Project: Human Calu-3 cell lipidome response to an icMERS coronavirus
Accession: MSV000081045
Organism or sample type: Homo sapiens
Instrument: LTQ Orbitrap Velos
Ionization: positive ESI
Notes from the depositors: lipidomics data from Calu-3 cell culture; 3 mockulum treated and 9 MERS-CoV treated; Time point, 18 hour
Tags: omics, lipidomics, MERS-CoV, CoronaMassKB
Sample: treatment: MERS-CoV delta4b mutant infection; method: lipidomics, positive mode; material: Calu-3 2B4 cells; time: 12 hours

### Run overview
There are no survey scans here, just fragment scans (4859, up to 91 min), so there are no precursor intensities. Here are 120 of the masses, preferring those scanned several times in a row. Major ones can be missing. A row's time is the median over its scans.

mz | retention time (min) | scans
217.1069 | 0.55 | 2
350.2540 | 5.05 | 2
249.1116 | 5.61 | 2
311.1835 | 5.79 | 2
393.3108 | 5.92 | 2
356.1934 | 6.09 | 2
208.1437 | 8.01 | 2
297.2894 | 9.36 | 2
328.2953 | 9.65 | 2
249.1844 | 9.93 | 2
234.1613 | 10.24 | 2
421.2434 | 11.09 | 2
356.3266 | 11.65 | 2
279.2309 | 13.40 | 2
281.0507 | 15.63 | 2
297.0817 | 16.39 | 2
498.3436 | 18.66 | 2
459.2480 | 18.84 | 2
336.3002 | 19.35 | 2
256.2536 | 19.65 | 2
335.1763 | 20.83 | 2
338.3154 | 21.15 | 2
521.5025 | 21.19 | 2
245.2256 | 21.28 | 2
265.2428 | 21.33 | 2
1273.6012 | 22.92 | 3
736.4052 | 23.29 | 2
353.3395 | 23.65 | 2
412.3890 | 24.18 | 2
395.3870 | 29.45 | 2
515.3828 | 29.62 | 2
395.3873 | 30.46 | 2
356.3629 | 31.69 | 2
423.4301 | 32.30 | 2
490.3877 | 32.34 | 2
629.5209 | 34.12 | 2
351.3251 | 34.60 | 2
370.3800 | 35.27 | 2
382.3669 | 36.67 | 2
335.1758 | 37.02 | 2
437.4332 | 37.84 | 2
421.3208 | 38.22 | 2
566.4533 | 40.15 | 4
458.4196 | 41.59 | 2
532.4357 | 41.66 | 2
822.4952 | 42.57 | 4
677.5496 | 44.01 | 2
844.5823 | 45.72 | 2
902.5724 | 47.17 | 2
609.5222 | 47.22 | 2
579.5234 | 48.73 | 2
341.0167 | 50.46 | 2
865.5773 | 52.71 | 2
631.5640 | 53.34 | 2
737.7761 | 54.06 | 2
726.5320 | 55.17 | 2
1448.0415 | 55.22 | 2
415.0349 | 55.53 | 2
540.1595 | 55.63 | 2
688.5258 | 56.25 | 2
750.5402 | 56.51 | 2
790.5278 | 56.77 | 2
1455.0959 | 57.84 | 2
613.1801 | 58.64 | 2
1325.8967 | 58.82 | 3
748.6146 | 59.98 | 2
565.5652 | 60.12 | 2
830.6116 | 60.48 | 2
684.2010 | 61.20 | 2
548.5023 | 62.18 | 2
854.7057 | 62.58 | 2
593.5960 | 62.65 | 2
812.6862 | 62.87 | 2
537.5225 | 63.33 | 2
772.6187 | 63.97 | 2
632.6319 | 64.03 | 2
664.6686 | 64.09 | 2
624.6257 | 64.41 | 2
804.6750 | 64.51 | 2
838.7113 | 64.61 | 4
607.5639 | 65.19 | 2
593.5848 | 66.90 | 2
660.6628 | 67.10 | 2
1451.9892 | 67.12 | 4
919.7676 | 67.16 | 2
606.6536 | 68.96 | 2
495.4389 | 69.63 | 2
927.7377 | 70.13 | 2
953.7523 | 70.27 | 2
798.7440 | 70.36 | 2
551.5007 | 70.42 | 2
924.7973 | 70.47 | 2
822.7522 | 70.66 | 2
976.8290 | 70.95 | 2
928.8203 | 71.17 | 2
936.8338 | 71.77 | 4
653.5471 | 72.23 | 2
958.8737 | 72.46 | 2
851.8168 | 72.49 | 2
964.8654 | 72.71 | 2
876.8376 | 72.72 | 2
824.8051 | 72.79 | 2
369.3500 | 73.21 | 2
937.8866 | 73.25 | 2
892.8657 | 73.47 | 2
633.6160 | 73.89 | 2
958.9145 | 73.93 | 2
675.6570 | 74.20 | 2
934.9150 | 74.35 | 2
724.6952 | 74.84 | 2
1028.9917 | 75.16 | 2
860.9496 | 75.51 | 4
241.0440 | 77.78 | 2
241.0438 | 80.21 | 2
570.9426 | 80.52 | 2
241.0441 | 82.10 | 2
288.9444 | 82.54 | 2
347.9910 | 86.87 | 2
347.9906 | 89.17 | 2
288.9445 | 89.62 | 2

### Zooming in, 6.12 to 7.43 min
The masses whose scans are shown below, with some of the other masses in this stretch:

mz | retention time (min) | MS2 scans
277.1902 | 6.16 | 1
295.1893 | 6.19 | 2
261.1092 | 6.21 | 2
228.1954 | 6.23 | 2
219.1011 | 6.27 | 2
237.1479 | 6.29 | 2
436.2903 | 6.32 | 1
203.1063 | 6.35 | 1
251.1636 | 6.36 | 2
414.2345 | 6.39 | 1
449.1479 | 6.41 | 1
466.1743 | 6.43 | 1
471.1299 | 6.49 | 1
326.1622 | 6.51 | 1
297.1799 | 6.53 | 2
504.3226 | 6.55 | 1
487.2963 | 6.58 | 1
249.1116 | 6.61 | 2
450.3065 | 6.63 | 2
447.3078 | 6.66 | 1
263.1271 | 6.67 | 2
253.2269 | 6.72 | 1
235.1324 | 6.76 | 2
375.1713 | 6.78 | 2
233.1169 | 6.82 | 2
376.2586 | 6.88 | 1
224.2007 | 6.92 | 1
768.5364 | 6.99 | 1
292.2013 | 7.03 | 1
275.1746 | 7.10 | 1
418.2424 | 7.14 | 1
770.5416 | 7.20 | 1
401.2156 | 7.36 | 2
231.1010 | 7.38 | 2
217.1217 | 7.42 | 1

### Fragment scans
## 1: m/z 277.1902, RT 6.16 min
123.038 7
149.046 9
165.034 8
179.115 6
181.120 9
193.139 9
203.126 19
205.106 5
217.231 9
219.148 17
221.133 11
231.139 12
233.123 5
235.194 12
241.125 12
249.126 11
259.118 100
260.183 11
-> Tentative composition C16H25N2O2+. Much of the strong signal is not assigned to this ion.

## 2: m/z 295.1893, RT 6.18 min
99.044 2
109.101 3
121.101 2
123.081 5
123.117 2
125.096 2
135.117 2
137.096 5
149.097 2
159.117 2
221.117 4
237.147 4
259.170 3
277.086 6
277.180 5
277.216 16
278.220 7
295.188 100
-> Losses from the precursor: H2O to 277.180, 2 H2O to 259.170. Low-mass fragments fit 159.117 C12H15+, 149.097 C10H13O+, 137.096 C9H13O+, 135.117 C10H15+, 125.096 C8H13O+, 123.117 C9H15+, 123.081 C8H11O+, 121.101 C9H13+, 109.101 C8H13+.

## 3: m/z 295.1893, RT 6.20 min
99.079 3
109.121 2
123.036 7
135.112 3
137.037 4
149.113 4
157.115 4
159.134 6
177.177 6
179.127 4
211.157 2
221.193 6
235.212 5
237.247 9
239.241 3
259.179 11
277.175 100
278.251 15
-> Tentative composition C17H27O4+.

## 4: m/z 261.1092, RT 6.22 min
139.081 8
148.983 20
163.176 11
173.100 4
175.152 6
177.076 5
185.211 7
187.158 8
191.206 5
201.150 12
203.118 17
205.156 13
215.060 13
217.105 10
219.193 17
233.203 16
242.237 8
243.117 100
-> Tentative composition C13H18NaO4+. Another ion of the same compound would help confirm this. Much of the strong signal is not assigned to this ion.

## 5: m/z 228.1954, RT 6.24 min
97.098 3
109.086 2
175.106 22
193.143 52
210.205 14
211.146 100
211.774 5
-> Composition C13H26NO2+; not identified further. A better scan would help confirm this. Much of the strong signal is not assigned to this ion.

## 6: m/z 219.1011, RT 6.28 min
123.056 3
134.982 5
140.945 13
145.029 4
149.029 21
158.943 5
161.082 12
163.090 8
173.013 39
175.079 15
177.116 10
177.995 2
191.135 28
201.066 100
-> Composition C13H15O3+; not identified further. A better scan would help confirm this. Much of the strong signal is not assigned to this ion.

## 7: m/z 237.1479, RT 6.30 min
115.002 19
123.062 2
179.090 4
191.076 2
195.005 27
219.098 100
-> Composition C14H21O3+; not identified further. A better scan would help confirm this. Much of the strong signal is not assigned to this ion.

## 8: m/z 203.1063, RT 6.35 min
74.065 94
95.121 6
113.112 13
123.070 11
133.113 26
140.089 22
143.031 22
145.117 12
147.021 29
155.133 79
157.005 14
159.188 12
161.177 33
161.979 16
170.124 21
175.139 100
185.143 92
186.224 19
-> Tentative composition C13H15O2+. Another ion of the same compound would help confirm this. Much of the strong signal is not assigned to this ion.

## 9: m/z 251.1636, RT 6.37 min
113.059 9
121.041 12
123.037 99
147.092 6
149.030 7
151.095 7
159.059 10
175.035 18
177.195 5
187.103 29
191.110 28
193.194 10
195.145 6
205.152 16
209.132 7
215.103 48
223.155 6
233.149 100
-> Tentative composition C15H23O3+. Much of the strong signal is not assigned to this ion.

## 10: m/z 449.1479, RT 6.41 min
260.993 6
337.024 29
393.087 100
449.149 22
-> Tentative composition C19H31O8P2+. A better scan would help confirm this. (p = 0.71).
Candidates for C19H30O8P2 [M+H]+, with the chance of each: 0.32 CC(C)(C)c1ccc(OP2(=O)OCC3(COP(=O)(O)OC3)CO2)c(C(C)(C)C)c1; 0.68 none of these
Annotated peaks: 260.993: C5H11O8P2+ (loss of C14H20); 337.024: C11H15O8P2+ (loss of C8H16); 393.087: C15H23O8P2+ (loss of C4H8); 449.149: C19H31O8P2+ (precursor)

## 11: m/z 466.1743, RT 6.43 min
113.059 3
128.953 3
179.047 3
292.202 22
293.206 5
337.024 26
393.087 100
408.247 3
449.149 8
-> Tentative composition C19H34NO8P2+. Another ion of the same compound would help confirm this. (p = 0.52).
Annotated peaks: 337.024: C11H15O8P2+ (loss of C8H19N); 393.087: C15H23O8P2+ (loss of C4H11N); 449.149: C19H31O8P2+ (loss of NH3)

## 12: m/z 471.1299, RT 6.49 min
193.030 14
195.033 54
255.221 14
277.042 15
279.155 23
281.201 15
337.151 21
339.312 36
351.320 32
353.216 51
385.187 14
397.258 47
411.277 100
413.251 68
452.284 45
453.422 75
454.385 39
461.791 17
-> Tentative composition C19H30NaO8P2+. Another ion of the same compound would help confirm this. Much of the strong signal is not assigned to this ion.

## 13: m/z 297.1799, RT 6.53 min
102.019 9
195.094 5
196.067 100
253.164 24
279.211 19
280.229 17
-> Composition C15H25N2O4+; not identified further. A better scan would help confirm this. Much of the strong signal is not assigned to this ion.

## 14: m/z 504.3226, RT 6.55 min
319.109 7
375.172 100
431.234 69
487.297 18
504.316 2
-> Tentative composition C29H47NO4P+. (p = 0.59).
Candidates for C29H43O4P [M+NH4]+, with the chance of each: 0.47 CC(C)(C)c1cc2c(c(C(C)(C)C)c1)OP(=O)(O)Oc1c(cc(C(C)(C)C)cc1C(C)(C)C)C2; 0.53 none of these
Annotated peaks: 319.109: C17H20O4P+ (loss of C12H27N); 375.172: C21H28O4P+ (loss of C8H19N); 431.234: C25H36O4P+ (loss of C4H11N); 487.297: C29H44O4P+ (loss of NH3)

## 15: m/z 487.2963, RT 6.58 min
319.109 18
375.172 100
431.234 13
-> Tentatively CC(C)(C)c1cc2c(c(C(C)(C)C)c1)OP(=O)(O)Oc1c(cc(C(C)(C)C)cc1C(C)(C)C)C2 (C29H43O4P, [M+H]+). (p = 0.53). Class: Organic phosphoric acids and derivatives.
Candidates for C29H43O4P [M+H]+, with the chance of each: 0.53 CC(C)(C)c1cc2c(c(C(C)(C)C)c1)OP(=O)(O)Oc1c(cc(C(C)(C)C)cc1C(C)(C)C)C2; 0.04 CC(C)(C)c1ccc2c(C(C)(C)C)c1Cc1c(C(C)(C)C)ccc(c1C(C)(C)C)OP(=O)(O)O2; 0.04 COP1(=O)Oc2c(cc(C(C)(C)C)cc2C(C)(C)C)-c2cc(C(C)(C)C)cc(C(C)(C)C)c2O1; 0.04 CC(C)(C)c1cc2c(c(C(C)(C)C)c1)Cc1c(cc(C(C)(C)C)cc1C(C)(C)C)OP(=O)(O)O2; 0.35 none of these
Annotated peaks: 319.109: C17H20O4P+ (loss of C12H24); 375.172: C21H28O4P+ (loss of C8H16); 431.234: C25H36O4P+ (loss of C4H8)

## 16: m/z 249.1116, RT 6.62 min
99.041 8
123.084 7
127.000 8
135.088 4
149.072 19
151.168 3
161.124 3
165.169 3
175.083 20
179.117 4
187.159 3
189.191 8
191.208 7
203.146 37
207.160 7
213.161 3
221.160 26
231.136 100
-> Composition C14H17O4+; not identified further. A better scan would help confirm this. Much of the strong signal is not assigned to this ion.

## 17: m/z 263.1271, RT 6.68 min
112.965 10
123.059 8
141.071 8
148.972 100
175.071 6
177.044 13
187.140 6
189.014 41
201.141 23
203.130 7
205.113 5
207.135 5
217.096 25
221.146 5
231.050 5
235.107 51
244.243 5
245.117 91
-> Tentative composition C15H19O4+. Much of the strong signal is not assigned to this ion.

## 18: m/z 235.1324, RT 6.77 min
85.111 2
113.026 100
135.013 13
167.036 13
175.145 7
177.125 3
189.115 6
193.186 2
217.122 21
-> Composition C14H19O3+; not identified further. A better scan would help confirm this. Much of the strong signal is not assigned to this ion.

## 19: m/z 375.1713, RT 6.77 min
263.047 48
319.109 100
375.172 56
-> Candidate ion formulas, none certain: C21H28O4P+, score 0.70. The first would be C21H27O4P as [M+H]+. If C21H28O4P+: peaks explained: 319.109 C17H20O4P+, 263.047 C13H12O4P+. Losses from the precursor: C4H8 to 319.109.

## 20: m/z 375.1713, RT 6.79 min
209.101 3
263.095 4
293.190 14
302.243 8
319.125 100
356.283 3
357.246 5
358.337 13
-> Tentative composition C22H28ClO3+.

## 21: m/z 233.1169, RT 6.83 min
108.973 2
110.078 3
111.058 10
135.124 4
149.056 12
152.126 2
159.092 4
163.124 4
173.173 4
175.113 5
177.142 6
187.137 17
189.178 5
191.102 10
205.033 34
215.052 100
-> Composition C14H17O3+; not identified further. A better scan would help confirm this. Much of the strong signal is not assigned to this ion.

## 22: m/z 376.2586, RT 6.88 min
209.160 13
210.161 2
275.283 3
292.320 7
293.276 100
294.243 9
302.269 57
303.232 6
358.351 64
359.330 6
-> Composition C21H34N3O3+; not identified further. A better scan would help confirm this.

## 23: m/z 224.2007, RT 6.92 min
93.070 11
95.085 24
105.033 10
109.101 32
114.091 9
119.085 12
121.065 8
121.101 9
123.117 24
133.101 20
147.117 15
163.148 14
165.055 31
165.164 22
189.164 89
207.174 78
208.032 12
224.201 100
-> Tentatively the lipid FA 14:2 amide (C14H25NO, [M+H]+). (p = 0.74).
Annotated peaks: 93.070: C7H9+ (loss of C7H17NO); 95.085: C7H11+ (loss of C7H15NO); 109.101: C8H13+ (loss of C6H13NO); 114.091: C6H12NO+ (loss of C8H14); 119.085: C9H11+; 121.065: C8H9O+; 121.101: C9H13+ (loss of C5H13NO); 123.117: C9H15+ (loss of C5H11NO); 147.117: C11H15+; 163.148: C12H19+ (loss of C2H7NO); 165.164: C12H21+ (loss of C2H5NO); 189.164: C14H21+ (loss of H2O + NH3); 207.174: C14H23O+ (loss of NH3); 224.201: C14H26NO+ (precursor)

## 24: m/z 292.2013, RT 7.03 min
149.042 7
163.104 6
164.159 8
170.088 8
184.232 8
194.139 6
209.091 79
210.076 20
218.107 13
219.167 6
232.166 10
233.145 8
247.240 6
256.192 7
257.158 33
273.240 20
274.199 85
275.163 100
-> Tentative composition C16H26N3O2+. A better scan would help confirm this. Much of the strong signal is not assigned to this ion.

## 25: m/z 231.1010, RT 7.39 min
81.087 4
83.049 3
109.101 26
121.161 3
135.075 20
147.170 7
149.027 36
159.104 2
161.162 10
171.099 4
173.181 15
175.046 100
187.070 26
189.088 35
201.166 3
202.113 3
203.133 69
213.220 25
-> Composition C14H15O3+; not identified further. A better scan would help confirm this. Much of the strong signal is not assigned to this ion.

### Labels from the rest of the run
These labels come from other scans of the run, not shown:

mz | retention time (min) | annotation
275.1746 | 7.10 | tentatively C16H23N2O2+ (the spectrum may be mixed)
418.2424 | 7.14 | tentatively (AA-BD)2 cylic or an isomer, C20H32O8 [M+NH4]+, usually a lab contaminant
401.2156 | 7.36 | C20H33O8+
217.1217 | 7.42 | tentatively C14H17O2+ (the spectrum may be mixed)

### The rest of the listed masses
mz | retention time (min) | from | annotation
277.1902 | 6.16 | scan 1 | tentatively C16H25N2O2+ (the spectrum may be mixed)
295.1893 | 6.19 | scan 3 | tentatively C17H27O4+
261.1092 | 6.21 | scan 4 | tentatively C13H18NaO4+ (the spectrum may be mixed)
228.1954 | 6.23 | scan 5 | probably C13H26NO2+ (the spectrum may be mixed)
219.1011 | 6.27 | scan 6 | probably C13H15O3+ (the spectrum may be mixed)
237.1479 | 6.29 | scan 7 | probably C14H21O3+ (the spectrum may be mixed)
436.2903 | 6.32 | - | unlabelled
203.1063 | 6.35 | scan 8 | tentatively C13H15O2+ (the spectrum may be mixed)
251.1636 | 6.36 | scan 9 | tentatively C15H23O3+ (the spectrum may be mixed)
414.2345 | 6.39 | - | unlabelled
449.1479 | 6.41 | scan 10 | tentatively C19H31O8P2+
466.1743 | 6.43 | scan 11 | tentatively C19H34NO8P2+
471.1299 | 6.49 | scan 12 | tentatively C19H30NaO8P2+ (the spectrum may be mixed)
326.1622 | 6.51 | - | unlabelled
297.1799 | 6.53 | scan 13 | probably C15H25N2O4+ (the spectrum may be mixed)
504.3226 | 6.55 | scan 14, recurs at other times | tentatively C29H47NO4P+ (perhaps background, or a peak's tail)
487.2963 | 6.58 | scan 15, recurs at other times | tentatively CC(C)(C)c1cc2c(c(C(C)(C)C)c1)OP(=O)(O)Oc1c(cc(C(C)(C)C)cc1C(C)(C)C)C2, C29H43O4P [M+H]+, usually a lab contaminant (perhaps background, or a peak's tail)
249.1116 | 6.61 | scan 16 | probably C14H17O4+ (the spectrum may be mixed)
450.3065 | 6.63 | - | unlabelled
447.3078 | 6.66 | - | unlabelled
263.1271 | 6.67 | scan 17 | tentatively C15H19O4+ (the spectrum may be mixed)
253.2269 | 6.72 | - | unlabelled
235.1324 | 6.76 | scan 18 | probably C14H19O3+ (the spectrum may be mixed)
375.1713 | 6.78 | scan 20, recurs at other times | tentatively C22H28ClO3+ (perhaps background, or a peak's tail)
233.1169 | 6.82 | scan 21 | probably C14H17O3+ (the spectrum may be mixed)
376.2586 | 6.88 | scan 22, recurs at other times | probably C21H34N3O3+ (perhaps background, or a peak's tail)
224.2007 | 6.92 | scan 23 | tentatively FA 14:2 amide, C14H25NO [M+H]+
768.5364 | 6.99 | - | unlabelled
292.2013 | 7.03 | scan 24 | tentatively C16H26N3O2+ (the spectrum may be mixed)
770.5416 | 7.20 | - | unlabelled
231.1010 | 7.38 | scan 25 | probably C14H15O3+ (the spectrum may be mixed)